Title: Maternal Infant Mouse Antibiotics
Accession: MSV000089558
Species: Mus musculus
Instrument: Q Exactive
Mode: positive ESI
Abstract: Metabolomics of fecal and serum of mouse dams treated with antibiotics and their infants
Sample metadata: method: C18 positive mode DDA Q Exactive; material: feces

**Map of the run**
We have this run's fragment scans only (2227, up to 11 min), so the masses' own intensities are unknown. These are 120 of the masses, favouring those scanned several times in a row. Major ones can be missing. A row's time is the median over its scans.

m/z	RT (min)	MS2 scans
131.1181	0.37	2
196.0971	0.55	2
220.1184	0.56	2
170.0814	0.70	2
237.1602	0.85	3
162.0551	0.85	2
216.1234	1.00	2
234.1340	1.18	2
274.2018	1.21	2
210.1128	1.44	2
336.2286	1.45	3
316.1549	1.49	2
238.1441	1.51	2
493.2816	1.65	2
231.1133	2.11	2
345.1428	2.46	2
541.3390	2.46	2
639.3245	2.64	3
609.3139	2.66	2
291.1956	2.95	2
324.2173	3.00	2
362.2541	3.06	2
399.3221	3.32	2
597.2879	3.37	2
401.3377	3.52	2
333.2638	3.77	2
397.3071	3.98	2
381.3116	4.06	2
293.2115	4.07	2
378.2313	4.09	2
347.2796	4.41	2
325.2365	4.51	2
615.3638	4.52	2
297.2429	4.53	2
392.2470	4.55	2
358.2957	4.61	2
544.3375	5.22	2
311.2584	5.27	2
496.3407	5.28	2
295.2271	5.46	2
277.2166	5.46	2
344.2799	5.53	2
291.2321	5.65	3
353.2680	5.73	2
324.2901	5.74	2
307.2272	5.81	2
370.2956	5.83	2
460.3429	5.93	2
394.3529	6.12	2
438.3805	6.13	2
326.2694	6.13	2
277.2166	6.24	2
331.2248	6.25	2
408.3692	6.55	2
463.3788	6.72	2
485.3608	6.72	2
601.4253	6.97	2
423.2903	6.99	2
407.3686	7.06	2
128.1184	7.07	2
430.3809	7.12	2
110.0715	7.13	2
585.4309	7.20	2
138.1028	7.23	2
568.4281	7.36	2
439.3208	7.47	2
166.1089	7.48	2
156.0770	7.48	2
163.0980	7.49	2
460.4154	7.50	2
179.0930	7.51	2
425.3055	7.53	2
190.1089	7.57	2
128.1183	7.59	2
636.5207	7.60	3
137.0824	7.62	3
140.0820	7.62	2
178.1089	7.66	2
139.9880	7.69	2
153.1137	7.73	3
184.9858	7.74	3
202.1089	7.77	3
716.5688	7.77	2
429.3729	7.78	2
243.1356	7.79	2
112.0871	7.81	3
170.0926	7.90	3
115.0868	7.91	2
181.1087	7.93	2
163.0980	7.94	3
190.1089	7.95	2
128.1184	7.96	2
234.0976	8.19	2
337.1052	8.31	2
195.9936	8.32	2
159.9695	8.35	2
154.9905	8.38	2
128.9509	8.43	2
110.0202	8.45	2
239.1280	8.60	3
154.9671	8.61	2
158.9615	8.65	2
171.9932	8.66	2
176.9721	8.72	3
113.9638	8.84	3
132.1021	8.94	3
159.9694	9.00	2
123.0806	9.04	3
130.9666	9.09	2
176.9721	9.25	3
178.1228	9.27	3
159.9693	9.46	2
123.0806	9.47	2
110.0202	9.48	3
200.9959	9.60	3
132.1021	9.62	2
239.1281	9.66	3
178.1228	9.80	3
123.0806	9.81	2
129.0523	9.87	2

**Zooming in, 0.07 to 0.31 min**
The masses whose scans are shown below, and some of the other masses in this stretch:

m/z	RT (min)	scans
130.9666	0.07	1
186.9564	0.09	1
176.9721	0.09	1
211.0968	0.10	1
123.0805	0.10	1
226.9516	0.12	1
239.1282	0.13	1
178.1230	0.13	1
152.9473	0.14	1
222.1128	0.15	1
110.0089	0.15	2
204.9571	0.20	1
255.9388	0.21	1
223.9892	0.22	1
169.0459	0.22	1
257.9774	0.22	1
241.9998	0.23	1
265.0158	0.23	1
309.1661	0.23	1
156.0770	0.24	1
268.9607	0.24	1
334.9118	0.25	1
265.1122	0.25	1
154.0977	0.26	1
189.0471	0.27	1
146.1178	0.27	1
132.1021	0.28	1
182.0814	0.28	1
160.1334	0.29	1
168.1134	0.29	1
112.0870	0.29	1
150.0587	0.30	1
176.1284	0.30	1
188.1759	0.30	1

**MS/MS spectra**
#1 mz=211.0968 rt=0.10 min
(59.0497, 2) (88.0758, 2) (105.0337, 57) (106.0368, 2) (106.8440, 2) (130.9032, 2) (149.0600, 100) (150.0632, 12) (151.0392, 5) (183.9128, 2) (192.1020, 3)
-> C11H15O4+; most likely C11H14O4 as [M+H]+. No structure assigned. Estimated probability 0.99.
Fragment ions: 105.0337 C7H5O+; 149.0600 C9H9O2+; 151.0392 C8H7O3+
Ranked candidates for C11H14O4 [M+H]+: 2-(2-Hydroxyethoxy)ethyl benzoate, O=C(OCCOCCO)c1ccccc1: 57%; other: 43%

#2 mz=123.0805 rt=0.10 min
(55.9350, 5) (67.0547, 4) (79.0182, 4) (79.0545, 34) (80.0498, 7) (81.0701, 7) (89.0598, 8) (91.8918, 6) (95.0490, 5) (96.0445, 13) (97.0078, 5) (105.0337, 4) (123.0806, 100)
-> Composition C8H11O+; not identified further. May be an in-source fragment. Estimated probability 0.99.
Fragment ions: 67.0547 C5H7+; 79.0182 C5H3O+; 79.0545 C6H7+; 81.0701 C6H9+; 95.0490 C6H7O+; 123.0806 C8H11O+ precursor

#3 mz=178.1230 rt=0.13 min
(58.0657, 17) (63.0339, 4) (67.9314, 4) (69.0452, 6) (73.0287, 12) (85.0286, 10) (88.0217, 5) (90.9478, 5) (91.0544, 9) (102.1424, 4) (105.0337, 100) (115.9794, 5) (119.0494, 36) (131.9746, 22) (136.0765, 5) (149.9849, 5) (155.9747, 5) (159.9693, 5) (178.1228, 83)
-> Tentative composition C11H16NO+. May be an in-source fragment. Estimated probability 0.80.
Fragment ions: 58.0657 C3H8N+; 91.0544 C7H7+; 105.0337 C7H5O+; 119.0494 C8H7O+; 136.0765 C8H10NO+; 178.1228 C11H16NO+ precursor

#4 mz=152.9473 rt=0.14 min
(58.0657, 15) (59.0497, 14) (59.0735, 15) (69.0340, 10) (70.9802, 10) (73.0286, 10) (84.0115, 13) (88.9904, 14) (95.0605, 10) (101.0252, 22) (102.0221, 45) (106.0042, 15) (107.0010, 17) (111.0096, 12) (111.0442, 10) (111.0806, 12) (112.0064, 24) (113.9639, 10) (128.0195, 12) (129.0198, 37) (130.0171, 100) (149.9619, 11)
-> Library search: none. No confident formula.

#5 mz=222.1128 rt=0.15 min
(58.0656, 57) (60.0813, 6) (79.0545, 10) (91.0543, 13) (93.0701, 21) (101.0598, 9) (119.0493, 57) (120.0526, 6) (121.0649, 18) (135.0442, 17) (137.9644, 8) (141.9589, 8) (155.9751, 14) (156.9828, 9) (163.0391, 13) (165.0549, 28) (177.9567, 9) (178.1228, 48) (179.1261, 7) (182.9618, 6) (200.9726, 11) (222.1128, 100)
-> Composition C12H16NO3+; not identified further. Estimated probability 1.00.
Fragment ions: 58.0656 C3H8N+; 60.0813 C3H10N+; 79.0545 C6H7+; 91.0543 C7H7+; 93.0701 C7H9+; 101.0598 C5H9O2+; 119.0493 C8H7O+; 121.0649 C8H9O+; 135.0442 C8H7O2+; 163.0391 C9H7O3+; 165.0549 C9H9O3+; 178.1228 C11H16NO+; 222.1128 C12H16NO3+ precursor

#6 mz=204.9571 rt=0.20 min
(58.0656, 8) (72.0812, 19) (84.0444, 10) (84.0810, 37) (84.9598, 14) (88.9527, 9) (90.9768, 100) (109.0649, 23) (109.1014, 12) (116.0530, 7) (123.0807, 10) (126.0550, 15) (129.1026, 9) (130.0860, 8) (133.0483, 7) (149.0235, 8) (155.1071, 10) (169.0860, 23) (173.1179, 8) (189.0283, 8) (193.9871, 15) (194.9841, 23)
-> Likely inorganic or metal-containing ion. A better scan would help confirm this. Estimated probability 0.78.

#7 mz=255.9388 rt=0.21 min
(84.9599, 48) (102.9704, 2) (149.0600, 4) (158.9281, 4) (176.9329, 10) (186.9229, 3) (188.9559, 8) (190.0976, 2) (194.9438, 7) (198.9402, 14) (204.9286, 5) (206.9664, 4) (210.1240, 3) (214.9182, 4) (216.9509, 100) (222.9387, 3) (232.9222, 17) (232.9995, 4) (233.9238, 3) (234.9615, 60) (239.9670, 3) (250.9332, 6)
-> Likely inorganic or metal-containing ion. Estimated probability 0.80.

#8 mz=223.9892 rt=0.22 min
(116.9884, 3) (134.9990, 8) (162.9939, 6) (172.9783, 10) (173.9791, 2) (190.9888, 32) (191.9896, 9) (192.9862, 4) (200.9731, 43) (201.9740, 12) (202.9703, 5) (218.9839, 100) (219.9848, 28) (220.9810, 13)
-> Likely metal adduct ion. Estimated probability 0.58.

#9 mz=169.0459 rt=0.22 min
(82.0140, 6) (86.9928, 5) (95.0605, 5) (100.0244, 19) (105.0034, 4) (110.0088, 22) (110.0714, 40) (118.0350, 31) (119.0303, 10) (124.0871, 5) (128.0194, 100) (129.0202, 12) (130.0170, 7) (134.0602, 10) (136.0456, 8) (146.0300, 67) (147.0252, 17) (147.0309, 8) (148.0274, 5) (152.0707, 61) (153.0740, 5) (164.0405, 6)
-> Reads as magnesium adduct ion (MgC5H9N2O3+). A better scan would help confirm this. Estimated probability 0.91.

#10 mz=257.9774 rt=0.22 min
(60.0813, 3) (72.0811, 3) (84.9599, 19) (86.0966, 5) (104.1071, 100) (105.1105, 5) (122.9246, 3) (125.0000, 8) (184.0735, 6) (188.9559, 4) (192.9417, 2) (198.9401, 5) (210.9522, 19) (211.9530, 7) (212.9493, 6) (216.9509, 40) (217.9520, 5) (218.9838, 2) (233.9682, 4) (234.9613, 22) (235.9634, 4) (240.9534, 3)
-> Likely inorganic or metal-containing ion. A better scan would help confirm this. Estimated probability 0.78.

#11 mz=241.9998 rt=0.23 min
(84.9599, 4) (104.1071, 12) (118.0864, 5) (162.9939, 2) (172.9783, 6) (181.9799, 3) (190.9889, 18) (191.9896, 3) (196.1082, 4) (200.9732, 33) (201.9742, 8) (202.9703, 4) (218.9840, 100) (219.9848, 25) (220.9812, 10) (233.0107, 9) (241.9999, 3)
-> Likely inorganic or metal-containing ion. Estimated probability 0.80.

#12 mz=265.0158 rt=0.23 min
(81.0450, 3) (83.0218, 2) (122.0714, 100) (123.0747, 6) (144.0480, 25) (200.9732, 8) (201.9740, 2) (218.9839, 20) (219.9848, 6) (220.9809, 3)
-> Likely inorganic or metal-containing ion. A better scan would help confirm this. Estimated probability 0.78.

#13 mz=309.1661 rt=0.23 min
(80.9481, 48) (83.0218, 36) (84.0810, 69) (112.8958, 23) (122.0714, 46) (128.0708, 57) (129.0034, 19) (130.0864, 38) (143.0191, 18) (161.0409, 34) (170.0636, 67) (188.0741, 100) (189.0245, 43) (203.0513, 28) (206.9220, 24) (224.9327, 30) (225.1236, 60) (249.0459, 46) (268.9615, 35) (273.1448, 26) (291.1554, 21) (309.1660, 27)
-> Composition C12H25N2O7+; not identified further. A better scan would help confirm this. Some main peaks are unassigned, so the spectrum may be mixed.

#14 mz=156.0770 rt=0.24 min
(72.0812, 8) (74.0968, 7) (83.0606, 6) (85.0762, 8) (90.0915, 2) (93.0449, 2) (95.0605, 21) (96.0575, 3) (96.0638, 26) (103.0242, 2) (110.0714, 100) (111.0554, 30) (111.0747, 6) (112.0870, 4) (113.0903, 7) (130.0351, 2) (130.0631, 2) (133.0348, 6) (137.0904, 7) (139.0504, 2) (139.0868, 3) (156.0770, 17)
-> Likely histidine, NC(Cc1c[nH]cn1)C(=O)O (C6H9N3O2, [M+H]+). Estimated probability 0.84. Class: Carboxylic acids and derivatives.
Fragment ions: 72.0812 C4H10N+; 83.0606 C4H7N2+; 85.0762 C4H9N2+; 95.0605 C5H7N2+; 110.0714 C5H8N3+ histidine immonium; 111.0554 C5H7N2O+; 156.0770 C6H10N3O2+ precursor
Ranked candidates for C6H9N3O2 [M+H]+: histidine, NC(Cc1c[nH]cn1)C(=O)O: 84%; other: 16%

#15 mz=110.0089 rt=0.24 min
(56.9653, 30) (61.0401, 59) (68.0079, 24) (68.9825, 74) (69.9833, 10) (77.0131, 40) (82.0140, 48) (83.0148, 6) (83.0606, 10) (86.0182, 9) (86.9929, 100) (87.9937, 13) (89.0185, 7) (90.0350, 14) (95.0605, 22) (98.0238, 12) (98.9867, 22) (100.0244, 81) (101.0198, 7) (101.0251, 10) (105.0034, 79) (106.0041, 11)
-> Reads as magnesium adduct ion (MgC3H4NO2+). Estimated probability 0.97.

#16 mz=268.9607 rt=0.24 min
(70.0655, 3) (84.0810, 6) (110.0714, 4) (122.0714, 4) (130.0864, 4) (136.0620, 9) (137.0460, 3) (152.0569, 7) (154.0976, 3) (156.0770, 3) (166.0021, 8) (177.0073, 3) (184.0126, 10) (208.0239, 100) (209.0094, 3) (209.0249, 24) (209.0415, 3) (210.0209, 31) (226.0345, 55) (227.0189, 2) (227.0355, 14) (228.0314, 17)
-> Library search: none. No confident formula.

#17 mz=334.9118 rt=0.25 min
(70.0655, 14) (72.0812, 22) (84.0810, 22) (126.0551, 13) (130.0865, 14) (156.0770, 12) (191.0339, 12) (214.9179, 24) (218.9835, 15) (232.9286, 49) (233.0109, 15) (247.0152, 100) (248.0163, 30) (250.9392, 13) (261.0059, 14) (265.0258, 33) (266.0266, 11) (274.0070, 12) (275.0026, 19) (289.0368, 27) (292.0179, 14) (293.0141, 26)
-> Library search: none. No confident formula. Low-mass fragments fit 130.0865 C6H12NO2+, 126.0551 C6H8NO2+, 84.0810 C5H10N+, 72.0812 C4H10N+, 70.0655 C4H8N+.

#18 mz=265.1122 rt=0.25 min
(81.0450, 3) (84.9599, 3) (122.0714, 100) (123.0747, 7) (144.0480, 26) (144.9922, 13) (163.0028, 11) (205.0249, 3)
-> Composition C12H17N4OS+; not identified further. Estimated probability 1.00.
Fragment ions: 122.0714 C6H8N3+; 144.0480 C6H10NOS+

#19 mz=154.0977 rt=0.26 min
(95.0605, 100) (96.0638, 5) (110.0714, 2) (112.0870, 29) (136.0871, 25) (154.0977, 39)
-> Likely N-Acetylhistamine, CC(=O)NCCc1c[nH]cn1 (C7H11N3O, [M+H]+). Estimated probability 0.88.
Fragment ions: 95.0605 C5H7N2+; 112.0870 C5H10N3+; 136.0871 C7H10N3+; 154.0977 C7H12N3O+ precursor
Ranked candidates for C7H11N3O [M+H]+: N-Acetylhistamine, CC(=O)NCCc1c[nH]cn1: 88%; other: 12%

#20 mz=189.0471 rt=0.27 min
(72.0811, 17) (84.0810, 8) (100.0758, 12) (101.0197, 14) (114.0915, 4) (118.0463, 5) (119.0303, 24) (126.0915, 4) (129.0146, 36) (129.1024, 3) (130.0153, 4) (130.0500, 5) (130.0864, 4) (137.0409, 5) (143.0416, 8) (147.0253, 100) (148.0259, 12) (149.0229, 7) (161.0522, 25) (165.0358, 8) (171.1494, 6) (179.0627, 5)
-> Reads as magnesium adduct ion (MgC3H9N4O4+). A better scan would help confirm this. Estimated probability 0.69.

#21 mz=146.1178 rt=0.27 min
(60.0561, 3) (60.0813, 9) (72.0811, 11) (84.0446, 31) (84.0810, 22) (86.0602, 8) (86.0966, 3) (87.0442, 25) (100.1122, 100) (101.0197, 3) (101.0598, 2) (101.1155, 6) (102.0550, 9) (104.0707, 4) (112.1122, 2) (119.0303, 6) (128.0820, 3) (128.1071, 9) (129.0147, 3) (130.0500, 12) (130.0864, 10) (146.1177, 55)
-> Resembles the [M+H]+ spectrum of a known compound (CC(O)CNC(C)C(=O)O, m/z 148.0968); the precursor differs by +CH2 -O. Likely C7H15NO2, observed as [M+H]+. Treat the relationship as a lead only.
Fragment ions: 72.0811 C4H10N+; 84.0446 C4H6NO+; 84.0810 C5H10N+; 86.0966 C5H12N+; 100.1122 C6H14N+; 102.0550 C4H8NO2+; 128.1071 C7H14NO+; 130.0864 C6H12NO2+; 146.1177 C7H16NO2+ precursor

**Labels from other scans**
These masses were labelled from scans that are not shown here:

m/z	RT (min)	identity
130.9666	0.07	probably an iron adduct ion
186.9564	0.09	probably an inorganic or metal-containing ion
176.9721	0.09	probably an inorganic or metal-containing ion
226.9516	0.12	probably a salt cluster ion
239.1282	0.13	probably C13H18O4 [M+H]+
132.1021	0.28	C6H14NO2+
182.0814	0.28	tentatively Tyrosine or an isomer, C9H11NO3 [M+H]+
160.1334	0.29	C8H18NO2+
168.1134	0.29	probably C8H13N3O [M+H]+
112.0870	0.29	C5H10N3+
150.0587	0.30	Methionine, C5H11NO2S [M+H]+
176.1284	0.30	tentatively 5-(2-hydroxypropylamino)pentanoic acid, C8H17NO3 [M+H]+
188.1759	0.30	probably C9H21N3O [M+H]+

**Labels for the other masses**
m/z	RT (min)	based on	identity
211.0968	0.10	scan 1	probably C11H14O4 [M+H]+
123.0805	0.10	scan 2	C8H11O+
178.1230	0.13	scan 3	tentatively C11H16NO+
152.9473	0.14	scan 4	unlabelled
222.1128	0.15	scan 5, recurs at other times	C12H16NO3+ (perhaps background, or a peak's tail)
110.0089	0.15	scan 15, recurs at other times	probably a magnesium adduct ion (perhaps background, or a peak's tail)
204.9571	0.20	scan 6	probably an inorganic or metal-containing ion
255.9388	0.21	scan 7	probably an inorganic or metal-containing ion
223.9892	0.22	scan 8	probably a metal adduct ion
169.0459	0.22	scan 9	probably a magnesium adduct ion
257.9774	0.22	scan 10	probably an inorganic or metal-containing ion
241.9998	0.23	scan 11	probably an inorganic or metal-containing ion
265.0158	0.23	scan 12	probably an inorganic or metal-containing ion
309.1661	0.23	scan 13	probably C12H25N2O7+ (the spectrum may be mixed)
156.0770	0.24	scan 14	likely histidine, C6H9N3O2 [M+H]+
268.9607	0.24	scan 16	unlabelled
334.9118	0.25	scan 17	unlabelled
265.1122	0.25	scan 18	C12H17N4OS+
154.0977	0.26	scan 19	likely N-Acetylhistamine, C7H11N3O [M+H]+
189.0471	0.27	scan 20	probably a magnesium adduct ion
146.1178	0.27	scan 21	probably C7H15NO2 [M+H]+